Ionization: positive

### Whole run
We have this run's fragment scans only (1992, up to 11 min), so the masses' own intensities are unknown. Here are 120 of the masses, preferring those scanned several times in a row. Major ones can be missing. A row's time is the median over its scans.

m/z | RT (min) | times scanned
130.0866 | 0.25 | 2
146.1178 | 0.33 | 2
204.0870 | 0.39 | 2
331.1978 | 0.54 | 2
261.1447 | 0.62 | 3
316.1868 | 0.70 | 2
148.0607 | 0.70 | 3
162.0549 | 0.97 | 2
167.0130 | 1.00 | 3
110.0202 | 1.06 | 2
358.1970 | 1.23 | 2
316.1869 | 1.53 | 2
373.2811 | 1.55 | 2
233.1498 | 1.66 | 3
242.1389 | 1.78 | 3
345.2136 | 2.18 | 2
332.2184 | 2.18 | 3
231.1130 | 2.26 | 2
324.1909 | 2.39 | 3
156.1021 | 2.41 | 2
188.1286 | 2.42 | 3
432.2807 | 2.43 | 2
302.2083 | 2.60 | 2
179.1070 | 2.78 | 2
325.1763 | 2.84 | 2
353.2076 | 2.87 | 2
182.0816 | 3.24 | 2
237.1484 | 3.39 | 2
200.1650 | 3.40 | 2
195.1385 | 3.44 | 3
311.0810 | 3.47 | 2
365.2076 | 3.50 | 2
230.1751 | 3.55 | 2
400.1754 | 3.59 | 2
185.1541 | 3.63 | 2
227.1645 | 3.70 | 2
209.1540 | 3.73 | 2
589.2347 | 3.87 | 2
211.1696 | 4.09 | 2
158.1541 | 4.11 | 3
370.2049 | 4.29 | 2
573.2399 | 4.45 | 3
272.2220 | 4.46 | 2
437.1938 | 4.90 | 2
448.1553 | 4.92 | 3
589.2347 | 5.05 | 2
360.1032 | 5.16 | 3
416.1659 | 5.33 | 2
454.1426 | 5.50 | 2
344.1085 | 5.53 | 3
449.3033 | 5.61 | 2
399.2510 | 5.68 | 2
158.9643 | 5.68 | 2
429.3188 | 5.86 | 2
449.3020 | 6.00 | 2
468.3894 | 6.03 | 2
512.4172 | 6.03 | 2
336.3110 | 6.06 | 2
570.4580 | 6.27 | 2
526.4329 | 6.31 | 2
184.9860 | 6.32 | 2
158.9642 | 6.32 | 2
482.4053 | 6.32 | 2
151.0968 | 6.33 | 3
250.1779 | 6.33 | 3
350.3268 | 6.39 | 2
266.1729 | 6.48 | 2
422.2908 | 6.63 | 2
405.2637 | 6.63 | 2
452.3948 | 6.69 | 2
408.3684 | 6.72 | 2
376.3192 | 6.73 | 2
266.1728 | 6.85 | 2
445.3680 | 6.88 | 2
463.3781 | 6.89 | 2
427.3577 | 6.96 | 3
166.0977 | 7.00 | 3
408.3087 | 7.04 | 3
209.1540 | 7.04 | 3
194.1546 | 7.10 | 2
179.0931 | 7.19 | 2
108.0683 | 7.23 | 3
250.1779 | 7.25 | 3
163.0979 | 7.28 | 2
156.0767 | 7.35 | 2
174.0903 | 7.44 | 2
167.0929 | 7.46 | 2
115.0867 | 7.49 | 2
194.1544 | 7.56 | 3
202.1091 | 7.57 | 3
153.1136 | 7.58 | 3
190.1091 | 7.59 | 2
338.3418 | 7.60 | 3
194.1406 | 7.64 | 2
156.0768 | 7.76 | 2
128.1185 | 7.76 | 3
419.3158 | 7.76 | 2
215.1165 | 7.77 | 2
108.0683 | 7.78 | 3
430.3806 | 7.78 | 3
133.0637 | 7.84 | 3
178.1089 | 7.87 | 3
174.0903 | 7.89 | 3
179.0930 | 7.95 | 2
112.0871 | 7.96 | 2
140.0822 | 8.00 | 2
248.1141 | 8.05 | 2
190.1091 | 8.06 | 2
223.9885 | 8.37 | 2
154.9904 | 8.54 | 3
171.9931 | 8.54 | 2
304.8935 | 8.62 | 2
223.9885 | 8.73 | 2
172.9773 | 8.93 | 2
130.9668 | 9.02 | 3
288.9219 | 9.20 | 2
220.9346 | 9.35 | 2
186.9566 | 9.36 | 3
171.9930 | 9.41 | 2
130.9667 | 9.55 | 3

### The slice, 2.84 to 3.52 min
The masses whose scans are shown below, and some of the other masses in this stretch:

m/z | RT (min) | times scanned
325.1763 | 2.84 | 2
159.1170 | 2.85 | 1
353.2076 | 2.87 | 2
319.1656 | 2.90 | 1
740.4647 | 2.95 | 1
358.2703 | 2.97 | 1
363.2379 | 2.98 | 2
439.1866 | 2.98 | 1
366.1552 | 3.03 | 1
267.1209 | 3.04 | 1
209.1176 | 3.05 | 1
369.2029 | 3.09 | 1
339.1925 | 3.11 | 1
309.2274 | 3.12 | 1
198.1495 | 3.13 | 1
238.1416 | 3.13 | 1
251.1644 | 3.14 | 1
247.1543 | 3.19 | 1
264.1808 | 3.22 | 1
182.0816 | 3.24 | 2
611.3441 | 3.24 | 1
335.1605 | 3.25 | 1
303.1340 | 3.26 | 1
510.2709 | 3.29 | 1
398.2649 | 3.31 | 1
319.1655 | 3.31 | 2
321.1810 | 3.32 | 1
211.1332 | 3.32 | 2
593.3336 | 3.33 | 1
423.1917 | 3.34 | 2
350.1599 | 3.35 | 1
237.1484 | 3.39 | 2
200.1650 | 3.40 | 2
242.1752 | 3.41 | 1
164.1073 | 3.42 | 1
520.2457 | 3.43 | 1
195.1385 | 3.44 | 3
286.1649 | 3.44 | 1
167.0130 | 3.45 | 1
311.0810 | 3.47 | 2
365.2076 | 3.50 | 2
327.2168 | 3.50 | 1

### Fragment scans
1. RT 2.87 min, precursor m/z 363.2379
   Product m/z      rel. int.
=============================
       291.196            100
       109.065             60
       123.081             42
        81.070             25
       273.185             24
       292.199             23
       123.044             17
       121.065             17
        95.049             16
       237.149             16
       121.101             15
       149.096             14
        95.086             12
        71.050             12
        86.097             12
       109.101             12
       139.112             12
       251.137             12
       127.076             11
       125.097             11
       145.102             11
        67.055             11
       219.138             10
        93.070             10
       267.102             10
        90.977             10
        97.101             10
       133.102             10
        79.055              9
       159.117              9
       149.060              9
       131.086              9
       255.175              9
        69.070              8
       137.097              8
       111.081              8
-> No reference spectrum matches. No formula scored well. By mass alone: 159.117 C12H15+, 149.096 C10H13O+, 145.102 C11H13+, 139.112 C9H15O+, 137.097 C9H13O+, 133.102 C10H13+, 131.086 C10H11+, 127.076 C7H11O2+, 125.097 C8H13O+, 123.081 C8H11O+, 123.044 C7H7O2+, 121.101 C9H13+, 121.065 C8H9O+, 111.081 C7H11O+, 109.101 C8H13+, 109.065 C7H9O+, 97.101 C7H13+, 95.086 C7H11+, 95.049 C6H7O+, 93.070 C7H9+, 86.097 C5H12N+, 81.070 C6H9+, 79.055 C6H7+, 71.050 C4H7O+, 69.070 C5H9+, 67.055 C5H7+.

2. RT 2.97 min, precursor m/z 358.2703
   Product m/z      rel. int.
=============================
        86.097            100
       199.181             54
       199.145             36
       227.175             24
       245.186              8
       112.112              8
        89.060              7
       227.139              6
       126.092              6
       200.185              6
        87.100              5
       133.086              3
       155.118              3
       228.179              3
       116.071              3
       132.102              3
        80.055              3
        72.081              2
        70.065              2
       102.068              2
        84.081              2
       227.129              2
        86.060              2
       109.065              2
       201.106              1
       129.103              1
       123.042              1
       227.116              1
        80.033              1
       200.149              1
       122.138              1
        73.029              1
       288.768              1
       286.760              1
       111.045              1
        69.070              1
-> Ion C18H36N3O4+, likely [M+H]+ of C18H35N3O4; structure open. Confidence 0.98.
Possible structures for C18H35N3O4 [M+H]+ (probability):
- 0.13 Leu-leu-leu, CC(C)CC(N)C(=O)NC(CC(C)C)C(=O)NC(CC(C)C)C(=O)O
- 0.87 not listed
Peak assignments:
- 86.097 C5H12N+
- 112.112 C7H14N+
- 126.092 C7H12NO+
- 199.145 C10H19N2O2+ (C8H17NO2 lost)
- 199.181 C11H23N2O+ (C7H13NO3 lost)
- 227.139 C11H19N2O3+ (C7H17NO lost)
- 227.175 C12H23N2O2+ (C6H13NO2 lost)
- 245.186 C12H25N2O3+ (C6H11NO lost)

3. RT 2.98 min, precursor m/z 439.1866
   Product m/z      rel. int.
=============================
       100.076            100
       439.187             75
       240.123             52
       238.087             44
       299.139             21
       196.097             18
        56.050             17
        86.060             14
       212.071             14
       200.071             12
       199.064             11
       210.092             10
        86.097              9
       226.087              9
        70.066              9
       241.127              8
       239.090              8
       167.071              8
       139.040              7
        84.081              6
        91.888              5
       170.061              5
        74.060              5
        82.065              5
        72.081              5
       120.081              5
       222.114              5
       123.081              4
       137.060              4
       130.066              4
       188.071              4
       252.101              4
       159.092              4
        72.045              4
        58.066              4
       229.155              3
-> Ion C24H27N2O6+, likely [M+H]+ of C24H26N2O6; structure open. Confidence 0.97. Likely class: Indoles and derivatives.
Peak assignments:
- 56.050 C3H6N+
- 70.066 C4H8N+
- 72.081 C4H10N+
- 74.060 C3H8NO+
- 82.065 C5H8N+
- 84.081 C5H10N+
- 86.060 C4H8NO+
- 86.097 C5H12N+
- 100.076 C5H10NO+
- 120.081 C8H10N+
- 123.081 C8H11O+
- 130.066 C9H8N+
- 137.060 C8H9O2+
- 139.040 C7H7O3+
- 167.071 C9H11O3+
- 170.061 C11H8NO+
- 196.097 C10H14NO3+
- 199.064 C12H9NO2+•
- 200.071 C12H10NO2+
- 210.092 C14H12NO+
- 212.071 C13H10NO2+
- 222.114 C12H16NO3+
- 226.087 C14H12NO2+
- 238.087 C15H12NO2+
- 240.123 C12H18NO4+ (C12H9NO2 lost)
- 299.139 C17H19N2O3+ (C7H8O3 lost)
- 439.187 C24H27N2O6+ (precursor)

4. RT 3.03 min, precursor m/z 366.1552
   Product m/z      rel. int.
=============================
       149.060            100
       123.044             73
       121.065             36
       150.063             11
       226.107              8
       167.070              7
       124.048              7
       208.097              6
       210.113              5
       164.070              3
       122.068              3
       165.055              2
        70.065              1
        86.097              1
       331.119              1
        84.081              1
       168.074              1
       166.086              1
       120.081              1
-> Ion C18H24NO7+, likely [M+NH4]+ of C18H20O7; structure open. Confidence 0.92.
Peak assignments:
- 121.065 C8H9O+
- 123.044 C7H7O2+
- 149.060 C9H9O2+
- 167.070 C9H11O3+ (C9H13NO4 lost)
- 208.097 C11H14NO3+ (C7H10O4 lost)
- 210.113 C11H16NO3+ (C7H8O4 lost)
- 226.107 C11H16NO4+ (C7H8O3 lost)

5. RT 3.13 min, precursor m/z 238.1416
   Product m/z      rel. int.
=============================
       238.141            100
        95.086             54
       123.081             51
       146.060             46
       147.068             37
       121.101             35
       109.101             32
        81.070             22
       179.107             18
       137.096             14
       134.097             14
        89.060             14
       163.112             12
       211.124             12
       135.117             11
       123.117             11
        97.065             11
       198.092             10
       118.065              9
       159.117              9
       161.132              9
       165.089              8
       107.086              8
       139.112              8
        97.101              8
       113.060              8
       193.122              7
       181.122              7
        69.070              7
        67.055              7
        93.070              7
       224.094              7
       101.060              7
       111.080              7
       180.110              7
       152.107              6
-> Ion C11H21NNaO3+, likely [M+Na]+ of C11H21NO3; structure open. Another ion of the same compound would help confirm this. Confidence 0.93.
Peak assignments:
- 67.055 C5H7+ (C6H14NNaO3 lost)
- 69.070 C5H9+ (C6H12NNaO3 lost)
- 81.070 C6H9+ (C5H12NNaO3 lost)
- 93.070 C7H9+
- 95.086 C7H11+ (C4H10NNaO3 lost)
- 97.065 C6H9O+ (C5H12NNaO2 lost)
- 97.101 C7H13+ (C4H8NNaO3 lost)
- 101.060 C5H9O2+ (C6H12NNaO lost)
- 107.086 C8H11+
- 109.101 C8H13+ (C3H8NNaO3 lost)
- 111.080 C7H11O+ (C4H10NNaO2 lost)
- 113.060 C6H9O2+ (C5H12NNaO lost)
- 118.065 C8H8N+
- 121.101 C9H13+
- 123.081 C8H11O+
- 123.117 C9H15+ (C2H6NNaO3 lost)
- 134.097 C9H12N+
- 135.117 C10H15+
- 137.096 C9H13O+
- 139.112 C9H15O+ (C2H6NNaO2 lost)
- 152.107 C9H14NO+
- 163.112 C11H15O+
- 165.089 C8H14NaO2+ (C3H7NO lost)
- 179.107 C11H15O2+
- 181.122 C11H17O2+
- 238.141 C11H21NNaO3+ (precursor)

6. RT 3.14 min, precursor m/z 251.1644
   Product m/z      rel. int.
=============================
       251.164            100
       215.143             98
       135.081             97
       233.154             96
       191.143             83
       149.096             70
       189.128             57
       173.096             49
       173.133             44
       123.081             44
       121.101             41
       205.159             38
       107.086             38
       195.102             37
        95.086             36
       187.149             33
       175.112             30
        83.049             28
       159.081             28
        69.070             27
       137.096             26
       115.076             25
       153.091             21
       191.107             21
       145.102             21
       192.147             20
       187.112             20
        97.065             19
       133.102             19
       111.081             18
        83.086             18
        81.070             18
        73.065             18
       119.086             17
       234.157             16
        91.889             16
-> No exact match. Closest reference: 5-hydroxyculmorin, CC1(C)C(O)CCC2(C)C3C(O)CC2(C)C(O)C31 ([M+H-H2O]+ 237.1849), shifted by +13.9793 (+O -H2). Ion formula C15H23O3+. Treat the relationship as a lead only.
Peak assignments:
- 69.070 C5H9+ (C10H14O3 lost)
- 81.070 C6H9+ (C9H14O3 lost)
- 83.049 C5H7O+ (C10H16O2 lost)
- 83.086 C6H11+ (C9H12O3 lost)
- 95.086 C7H11+ (C8H12O3 lost)
- 97.065 C6H9O+ (C9H14O2 lost)
- 107.086 C8H11+ (C7H12O3 lost)
- 111.081 C7H11O+ (C8H12O2 lost)
- 119.086 C9H11+ (C6H12O3 lost)
- 121.101 C9H13+ (C6H10O3 lost)
- 123.081 C8H11O+ (C7H12O2 lost)
- 133.102 C10H13+ (C5H10O3 lost)
- 135.081 C9H11O+ (C6H12O2 lost)
- 137.096 C9H13O+ (C6H10O2 lost)
- 145.102 C11H13+ (C4H10O3 lost)
- 149.096 C10H13O+ (C5H10O2 lost)
- 173.096 C12H13O+
- 173.133 C13H17+ (C2H6O3 lost)
- 175.112 C12H15O+ (C3H8O2 lost)
- 187.112 C13H15O+
- 189.128 C13H17O+ (C2H6O2 lost)
- 191.107 C12H15O2+ (C3H8O lost)
- 191.143 C13H19O+ (C2H4O2 lost)
- 205.159 C14H21O+ (CH2O2 lost)
- 215.143 C15H19O+ (2 H2O lost)
- 233.154 C15H21O2+ (H2O lost)
- 251.164 C15H23O3+ (precursor)

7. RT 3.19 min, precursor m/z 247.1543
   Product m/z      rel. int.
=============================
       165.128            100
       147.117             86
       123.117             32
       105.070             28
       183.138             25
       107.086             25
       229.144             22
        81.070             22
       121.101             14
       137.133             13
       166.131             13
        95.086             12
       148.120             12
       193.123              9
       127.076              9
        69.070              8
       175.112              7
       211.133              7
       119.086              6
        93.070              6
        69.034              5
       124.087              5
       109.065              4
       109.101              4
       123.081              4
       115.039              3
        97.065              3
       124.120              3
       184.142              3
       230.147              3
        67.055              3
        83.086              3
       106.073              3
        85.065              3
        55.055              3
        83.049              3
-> Ion C12H23O5+, likely [M+H]+ of C12H22O5; structure open. Confidence 0.94.
Peak assignments:
- 69.034 C4H5O+ (C8H18O4 lost)
- 69.070 C5H9+ (C7H14O5 lost)
- 81.070 C6H9+ (C6H14O5 lost)
- 93.070 C7H9+
- 95.086 C7H11+ (C5H12O5 lost)
- 105.070 C8H9+
- 107.086 C8H11+
- 109.065 C7H9O+
- 109.101 C8H13+ (C4H10O5 lost)
- 119.086 C9H11+
- 121.101 C9H13+
- 123.117 C9H15+ (C3H8O5 lost)
- 127.076 C7H11O2+ (C5H12O3 lost)
- 137.133 C10H17+ (C2H6O5 lost)
- 147.117 C11H15+
- 165.128 C11H17O+
- 175.112 C12H15O+
- 183.138 C11H19O2+ (CH2O2 + H2O lost)
- 193.123 C12H17O2+ (3 H2O lost)
- 211.133 C12H19O3+ (2 H2O lost)
- 229.144 C12H21O4+ (H2O lost)

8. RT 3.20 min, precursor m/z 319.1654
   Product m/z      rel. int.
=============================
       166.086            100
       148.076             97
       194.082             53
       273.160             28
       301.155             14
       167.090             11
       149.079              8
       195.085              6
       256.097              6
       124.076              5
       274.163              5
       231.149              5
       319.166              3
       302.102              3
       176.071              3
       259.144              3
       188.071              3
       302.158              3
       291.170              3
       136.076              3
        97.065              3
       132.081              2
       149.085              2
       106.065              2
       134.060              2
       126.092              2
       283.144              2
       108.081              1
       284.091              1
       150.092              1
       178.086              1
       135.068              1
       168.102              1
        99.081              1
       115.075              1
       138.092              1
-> Ion C17H23N2O4+, likely [M+H]+ of C17H22N2O4; structure open. Confidence 0.96.
Peak assignments:
- 124.076 C7H10NO+ (C10H13NO3 lost)
- 148.076 C9H10NO+ (C8H13NO3 lost)
- 166.086 C9H12NO2+ (C8H11NO2 lost)
- 194.082 C10H12NO3+ (C7H11NO lost)
- 231.149 C14H19N2O+ (C3H4O3 lost)
- 256.097 C15H14NO3+
- 273.160 C16H21N2O2+ (CH2O2 lost)
- 301.155 C17H21N2O3+ (H2O lost)
- 319.166 C17H23N2O4+ (precursor)

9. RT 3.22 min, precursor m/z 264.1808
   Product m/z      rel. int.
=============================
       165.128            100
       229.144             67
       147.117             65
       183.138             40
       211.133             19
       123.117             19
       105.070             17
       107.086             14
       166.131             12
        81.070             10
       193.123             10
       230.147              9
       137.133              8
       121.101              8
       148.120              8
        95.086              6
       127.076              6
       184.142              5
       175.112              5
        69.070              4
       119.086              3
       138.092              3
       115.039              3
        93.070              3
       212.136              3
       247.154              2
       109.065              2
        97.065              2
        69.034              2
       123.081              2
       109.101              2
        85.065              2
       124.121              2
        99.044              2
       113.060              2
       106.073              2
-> Elutes with scan 7, and the two masses fit one molecule, C12H22O5, as [M+H]+ there and [M+NH4]+ here. So this ion is probably C12H26NO5+.
Peak assignments:
- 69.070 C5H9+ (C7H17NO5 lost)
- 81.070 C6H9+
- 95.086 C7H11+
- 105.070 C8H9+
- 107.086 C8H11+
- 121.101 C9H13+
- 123.117 C9H15+
- 127.076 C7H11O2+
- 137.133 C10H17+
- 147.117 C11H15+
- 165.128 C11H17O+
- 175.112 C12H15O+
- 183.138 C11H19O2+
- 193.123 C12H17O2+
- 211.133 C12H19O3+ (2 H2O + NH3 lost)
- 229.144 C12H21O4+ (H2O + NH3 lost)

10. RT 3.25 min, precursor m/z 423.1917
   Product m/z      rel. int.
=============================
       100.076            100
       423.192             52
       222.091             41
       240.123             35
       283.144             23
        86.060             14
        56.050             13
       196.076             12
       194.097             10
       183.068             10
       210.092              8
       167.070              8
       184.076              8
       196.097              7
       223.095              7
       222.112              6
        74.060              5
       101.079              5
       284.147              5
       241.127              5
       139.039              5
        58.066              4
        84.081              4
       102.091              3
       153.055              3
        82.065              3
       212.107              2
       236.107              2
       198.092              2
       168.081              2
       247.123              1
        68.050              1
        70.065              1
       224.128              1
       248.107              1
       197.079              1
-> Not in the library, but it fragments like Carvedilol (COc1ccccc1OCCNCC(O)COc1cccc2[nH]c3ccccc3c12) offset by +15.9949 = +O. So [M+H]+ of C24H26N2O5. Probably an extra oxygen (hydroxylated or oxidized form); the site is not known. The link is tentative.
Peak assignments:
- 56.050 C3H6N+
- 58.066 C3H8N+
- 68.050 C4H6N+
- 70.065 C4H8N+
- 74.060 C3H8NO+
- 82.065 C5H8N+
- 84.081 C5H10N+
- 86.060 C4H8NO+
- 100.076 C5H10NO+
- 139.039 C7H7O3+
- 167.070 C9H11O3+
- 168.081 C12H10N+
- 183.068 C12H9NO+•
- 184.076 C12H10NO+
- 194.097 C14H12N+
- 196.076 C13H10NO+
- 196.097 C10H14NO3+
- 198.092 C13H12NO+
- 210.092 C14H12NO+
- 212.107 C14H14NO+
- 222.091 C15H12NO+
- 222.112 C12H16NO3+
- 224.128 C12H18NO3+ (C12H9NO2 lost)
- 236.107 C16H14NO+ (C8H13NO4 lost)
- 240.123 C12H18NO4+ (C12H9NO lost)
- 247.123 C17H15N2+ (C7H12O5 lost)
- 248.107 C17H14NO+ (C7H13NO4 lost)
- 283.144 C17H19N2O2+ (C7H8O3 lost)
- 423.192 C24H27N2O5+ (precursor)

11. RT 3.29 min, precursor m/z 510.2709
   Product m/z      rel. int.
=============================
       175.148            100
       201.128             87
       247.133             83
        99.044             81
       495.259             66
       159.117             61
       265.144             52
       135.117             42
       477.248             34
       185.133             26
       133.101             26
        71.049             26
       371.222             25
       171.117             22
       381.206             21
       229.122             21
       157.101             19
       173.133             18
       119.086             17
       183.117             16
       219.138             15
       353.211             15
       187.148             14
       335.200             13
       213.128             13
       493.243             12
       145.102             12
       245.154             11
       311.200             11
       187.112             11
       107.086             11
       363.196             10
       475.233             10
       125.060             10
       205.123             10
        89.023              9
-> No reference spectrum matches. Formula candidates: C26H40NO9+, score 0.53. The first would be C26H36O9 as [M+NH4]+. If C26H40NO9+: fragments: 475.233 C26H35O8+, 381.206 C24H29O4+, 371.222 C23H31O4+, 363.196 C24H27O3+, 353.211 C23H29O3+, 335.200 C23H27O2+, 311.200 C21H27O2+, 265.144 C15H21O4+, 247.133 C15H19O3+, 245.154 C16H21O2+, 229.122 C15H17O2+, 219.138 C14H19O2+, 213.128 C15H17O+, 205.123 C13H17O2+, 201.128 C14H17O+, 187.148 C14H19+, 187.112 C13H15O+, 185.133 C14H17+, 183.117 C14H15+, 175.148 C13H19+, 173.133 C13H17+, 171.117 C13H15+, 159.117 C12H15+, 157.101 C12H13+, 145.102 C11H13+, 135.117 C10H15+, 133.101 C10H13+, 125.060 C7H9O2+, 119.086 C9H11+, 107.086 C8H11+, 99.044 C5H7O2+, 89.023 C3H5O3+, 71.049 C4H7O+.

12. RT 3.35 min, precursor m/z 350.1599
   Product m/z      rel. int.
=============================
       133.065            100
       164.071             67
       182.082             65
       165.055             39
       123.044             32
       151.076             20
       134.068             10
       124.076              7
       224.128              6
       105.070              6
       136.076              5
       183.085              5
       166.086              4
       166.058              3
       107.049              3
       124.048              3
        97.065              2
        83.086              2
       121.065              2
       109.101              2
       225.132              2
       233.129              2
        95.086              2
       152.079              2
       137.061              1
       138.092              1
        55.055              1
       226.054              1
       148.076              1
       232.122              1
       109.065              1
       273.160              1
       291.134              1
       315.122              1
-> Composition C18H24NO6+; not identified further. Confidence 0.99.
Peak assignments:
- 105.070 C8H9+
- 123.044 C7H7O2+
- 133.065 C9H9O+
- 151.076 C9H11O2+ (C9H13NO4 lost)
- 164.071 C9H10NO2+ (C9H14O4 lost)
- 165.055 C9H9O3+ (C9H15NO3 lost)
- 166.086 C9H12NO2+ (C9H12O4 lost)
- 182.082 C9H12NO3+ (C9H12O3 lost)
- 224.128 C12H18NO3+ (C6H6O3 lost)

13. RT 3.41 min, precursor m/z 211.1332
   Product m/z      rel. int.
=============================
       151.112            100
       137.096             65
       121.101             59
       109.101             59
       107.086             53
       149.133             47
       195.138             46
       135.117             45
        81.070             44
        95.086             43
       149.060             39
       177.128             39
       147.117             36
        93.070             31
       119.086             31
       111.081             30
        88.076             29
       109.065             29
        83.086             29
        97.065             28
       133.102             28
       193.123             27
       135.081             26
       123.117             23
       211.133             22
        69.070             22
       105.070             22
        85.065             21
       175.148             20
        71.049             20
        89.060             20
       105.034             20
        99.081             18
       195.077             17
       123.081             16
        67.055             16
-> Composition C12H19O3+; not identified further. Confidence 1.00.
Peak assignments:
- 67.055 C5H7+ (C7H12O3 lost)
- 69.070 C5H9+ (C7H10O3 lost)
- 71.049 C4H7O+ (C8H12O2 lost)
- 81.070 C6H9+ (C6H10O3 lost)
- 83.086 C6H11+ (C6H8O3 lost)
- 85.065 C5H9O+ (C7H10O2 lost)
- 93.070 C7H9+ (C5H10O3 lost)
- 95.086 C7H11+ (C5H8O3 lost)
- 97.065 C6H9O+ (C6H10O2 lost)
- 99.081 C6H11O+ (C6H8O2 lost)
- 105.034 C7H5O+
- 105.070 C8H9+ (C4H10O3 lost)
- 107.086 C8H11+ (C4H8O3 lost)
- 109.065 C7H9O+ (C5H10O2 lost)
- 109.101 C8H13+ (C4H6O3 lost)
- 111.081 C7H11O+ (C5H8O2 lost)
- 119.086 C9H11+ (C3H8O3 lost)
- 121.101 C9H13+ (C3H6O3 lost)
- 123.081 C8H11O+ (C4H8O2 lost)
- 123.117 C9H15+ (C3H4O3 lost)
- 133.102 C10H13+ (C2H6O3 lost)
- 135.081 C9H11O+ (C3H8O2 lost)
- 135.117 C10H15+ (C2H4O3 lost)
- 137.096 C9H13O+ (C3H6O2 lost)
- 147.117 C11H15+ (CH2O2 + H2O lost)
- 149.060 C9H9O2+
- 149.133 C11H17+ (CH2O3 lost)
- 151.112 C10H15O+ (C2H4O2 lost)
- 193.123 C12H17O2+ (H2O lost)
- 211.133 C12H19O3+ (precursor)

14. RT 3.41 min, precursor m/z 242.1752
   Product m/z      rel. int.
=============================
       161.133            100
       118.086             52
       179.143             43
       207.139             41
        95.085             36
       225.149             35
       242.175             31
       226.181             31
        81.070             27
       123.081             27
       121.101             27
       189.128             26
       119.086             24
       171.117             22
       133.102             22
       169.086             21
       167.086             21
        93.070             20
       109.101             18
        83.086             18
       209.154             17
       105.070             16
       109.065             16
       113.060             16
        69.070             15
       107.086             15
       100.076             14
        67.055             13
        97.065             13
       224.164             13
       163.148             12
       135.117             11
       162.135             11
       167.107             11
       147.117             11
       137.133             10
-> Composition C13H24NO3+; not identified further. Confidence 0.99.
Peak assignments:
- 67.055 C5H7+ (C8H17NO3 lost)
- 69.070 C5H9+ (C8H15NO3 lost)
- 81.070 C6H9+ (C7H15NO3 lost)
- 83.086 C6H11+ (C7H13NO3 lost)
- 93.070 C7H9+ (C6H15NO3 lost)
- 95.085 C7H11+ (C6H13NO3 lost)
- 97.065 C6H9O+ (C7H15NO2 lost)
- 100.076 C5H10NO+ (C8H14O2 lost)
- 105.070 C8H9+
- 107.086 C8H11+ (C5H13NO3 lost)
- 109.065 C7H9O+ (C6H15NO2 lost)
- 109.101 C8H13+ (C5H11NO3 lost)
- 113.060 C6H9O2+ (C7H15NO lost)
- 118.086 C5H12NO2+ (C8H12O lost)
- 119.086 C9H11+
- 121.101 C9H13+ (C4H11NO3 lost)
- 123.081 C8H11O+ (C5H13NO2 lost)
- 133.102 C10H13+
- 135.117 C10H15+ (C3H9NO3 lost)
- 137.133 C10H17+ (C3H7NO3 lost)
- 147.117 C11H15+
- 161.133 C12H17+
- 163.148 C12H19+ (CH5NO3 lost)
- 167.107 C10H15O2+ (C3H9NO lost)
- 169.086 C9H13O3+ (C4H11N lost)
- 171.117 C13H15+
- 179.143 C12H19O+ (CH5NO2 lost)
- 189.128 C13H17O+ (2 H2O + NH3 lost)
- 207.139 C13H19O2+ (H2O + NH3 lost)
- 224.164 C13H22NO2+ (H2O lost)
- 225.149 C13H21O3+ (NH3 lost)
- 242.175 C13H24NO3+ (precursor)

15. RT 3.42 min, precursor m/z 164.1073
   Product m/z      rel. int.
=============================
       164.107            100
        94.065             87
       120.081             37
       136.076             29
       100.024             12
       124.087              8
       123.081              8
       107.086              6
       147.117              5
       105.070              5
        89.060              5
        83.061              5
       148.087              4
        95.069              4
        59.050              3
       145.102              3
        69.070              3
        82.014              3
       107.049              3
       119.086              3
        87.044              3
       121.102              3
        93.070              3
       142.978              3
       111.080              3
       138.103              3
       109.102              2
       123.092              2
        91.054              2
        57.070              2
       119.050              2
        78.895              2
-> Ion C10H14NO+, likely [M+H]+ of C10H13NO; structure open. Confidence 0.93.
Peak assignments:
- 94.065 C6H8N+ (C4H6O lost)
- 105.070 C8H9+ (C2H5NO lost)
- 107.086 C8H11+ (C2H3NO lost)
- 120.081 C8H10N+ (C2H4O lost)
- 123.081 C8H11O+ (C2H3N lost)
- 136.076 C8H10NO+ (C2H4 lost)
- 164.107 C10H14NO+ (precursor)

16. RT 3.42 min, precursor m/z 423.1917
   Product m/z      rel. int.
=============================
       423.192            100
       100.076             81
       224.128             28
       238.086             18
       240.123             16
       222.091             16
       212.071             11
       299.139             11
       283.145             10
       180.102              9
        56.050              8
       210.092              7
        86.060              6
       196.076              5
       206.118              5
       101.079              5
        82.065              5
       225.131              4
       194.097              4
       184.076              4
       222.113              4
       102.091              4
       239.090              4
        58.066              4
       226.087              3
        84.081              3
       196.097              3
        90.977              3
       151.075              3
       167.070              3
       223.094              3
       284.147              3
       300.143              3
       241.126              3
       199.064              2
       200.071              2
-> Composition C24H27N2O5+; not identified further. Confidence 1.00. Likely class: Indoles and derivatives.
Peak assignments:
- 56.050 C3H6N+
- 58.066 C3H8N+
- 82.065 C5H8N+
- 84.081 C5H10N+
- 86.060 C4H8NO+
- 100.076 C5H10NO+
- 102.091 C5H12NO+
- 180.102 C10H14NO2+
- 184.076 C12H10NO+
- 194.097 C14H12N+
- 196.076 C13H10NO+
- 196.097 C10H14NO3+
- 206.118 C12H16NO2+
- 210.092 C14H12NO+
- 212.071 C13H10NO2+
- 222.091 C15H12NO+
- 222.113 C12H16NO3+
- 224.128 C12H18NO3+ (C12H9NO2 lost)
- 226.087 C14H12NO2+ (C10H15NO3 lost)
- 238.086 C15H12NO2+ (C9H15NO3 lost)
- 240.123 C12H18NO4+ (C12H9NO lost)
- 283.145 C17H19N2O2+ (C7H8O3 lost)
- 299.139 C17H19N2O3+ (C7H8O2 lost)
- 423.192 C24H27N2O5+ (precursor)

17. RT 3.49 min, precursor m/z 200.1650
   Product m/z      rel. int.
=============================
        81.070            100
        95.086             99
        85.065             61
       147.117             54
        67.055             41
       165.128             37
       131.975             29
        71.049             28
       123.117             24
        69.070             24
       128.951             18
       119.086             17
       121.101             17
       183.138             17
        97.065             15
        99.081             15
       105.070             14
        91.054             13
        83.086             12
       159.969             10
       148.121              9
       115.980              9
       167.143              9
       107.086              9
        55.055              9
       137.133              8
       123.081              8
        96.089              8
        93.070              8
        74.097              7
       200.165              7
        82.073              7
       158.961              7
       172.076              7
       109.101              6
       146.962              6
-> Composition C11H22NO2+; not identified further. Confidence 0.96.
Peak assignments:
- 55.055 C4H7+ (C7H15NO2 lost)
- 67.055 C5H7+ (C6H15NO2 lost)
- 69.070 C5H9+ (C6H13NO2 lost)
- 71.049 C4H7O+ (C7H15NO lost)
- 81.070 C6H9+ (C5H13NO2 lost)
- 83.086 C6H11+ (C5H11NO2 lost)
- 85.065 C5H9O+ (C6H13NO lost)
- 91.054 C7H7+
- 93.070 C7H9+
- 95.086 C7H11+ (C4H11NO2 lost)
- 97.065 C6H9O+ (C5H13NO lost)
- 99.081 C6H11O+ (C5H11NO lost)
- 105.070 C8H9+
- 107.086 C8H11+
- 109.101 C8H13+ (C3H9NO2 lost)
- 119.086 C9H11+
- 121.101 C9H13+
- 123.081 C8H11O+
- 123.117 C9H15+ (C2H7NO2 lost)
- 137.133 C10H17+ (CH5NO2 lost)
- 147.117 C11H15+ (2 H2O + NH3 lost)
- 165.128 C11H17O+ (H2O + NH3 lost)
- 183.138 C11H19O2+ (NH3 lost)
- 200.165 C11H22NO2+ (precursor)

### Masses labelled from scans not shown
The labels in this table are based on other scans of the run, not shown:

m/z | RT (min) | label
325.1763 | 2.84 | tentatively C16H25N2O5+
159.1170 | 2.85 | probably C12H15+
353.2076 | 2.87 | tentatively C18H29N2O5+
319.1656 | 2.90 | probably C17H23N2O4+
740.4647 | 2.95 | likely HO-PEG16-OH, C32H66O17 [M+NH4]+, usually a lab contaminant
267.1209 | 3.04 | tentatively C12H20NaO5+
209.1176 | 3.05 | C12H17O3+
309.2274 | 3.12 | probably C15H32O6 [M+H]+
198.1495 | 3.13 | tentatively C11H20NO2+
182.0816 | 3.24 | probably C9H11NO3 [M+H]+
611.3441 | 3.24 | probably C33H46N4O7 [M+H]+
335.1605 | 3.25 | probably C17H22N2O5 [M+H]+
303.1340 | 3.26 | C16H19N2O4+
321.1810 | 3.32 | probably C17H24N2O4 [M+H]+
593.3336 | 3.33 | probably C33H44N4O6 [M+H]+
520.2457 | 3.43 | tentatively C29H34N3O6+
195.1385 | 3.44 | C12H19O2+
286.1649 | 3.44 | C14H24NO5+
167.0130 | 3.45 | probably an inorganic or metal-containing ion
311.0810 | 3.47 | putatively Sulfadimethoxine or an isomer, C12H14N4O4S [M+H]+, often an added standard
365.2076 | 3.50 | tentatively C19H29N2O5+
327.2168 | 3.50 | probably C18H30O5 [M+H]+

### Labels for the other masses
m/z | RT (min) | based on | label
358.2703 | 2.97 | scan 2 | probably C18H35N3O4 [M+H]+
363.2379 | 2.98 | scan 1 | not assigned
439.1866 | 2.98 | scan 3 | probably C24H26N2O6 [M+H]+
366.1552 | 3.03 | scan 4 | probably C18H20O7 [M+NH4]+
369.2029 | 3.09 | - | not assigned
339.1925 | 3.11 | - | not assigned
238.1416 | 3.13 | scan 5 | probably C11H21NO3 [M+Na]+
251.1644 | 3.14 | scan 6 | C15H23O3+
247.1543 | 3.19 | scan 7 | probably C12H22O5 [M+H]+
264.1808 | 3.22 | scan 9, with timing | probably [M+NH4]+ of the molecule that gives 247.1543 (C12H22O5)
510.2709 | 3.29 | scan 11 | not assigned
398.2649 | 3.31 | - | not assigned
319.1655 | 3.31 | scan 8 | probably C17H22N2O4 [M+H]+
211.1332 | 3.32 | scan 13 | C12H19O3+
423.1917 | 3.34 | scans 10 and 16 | probably C24H26N2O5 [M+H]+
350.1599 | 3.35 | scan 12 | C18H24NO6+
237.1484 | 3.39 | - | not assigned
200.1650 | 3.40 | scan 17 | C11H22NO2+
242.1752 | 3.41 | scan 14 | C13H24NO3+
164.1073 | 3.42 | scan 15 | probably C10H13NO [M+H]+

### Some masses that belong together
- At 3.19 min, 2 masses probably come from one molecule, C12H22O5: 247.1543 [M+H]+ and 264.1808 [M+NH4]+.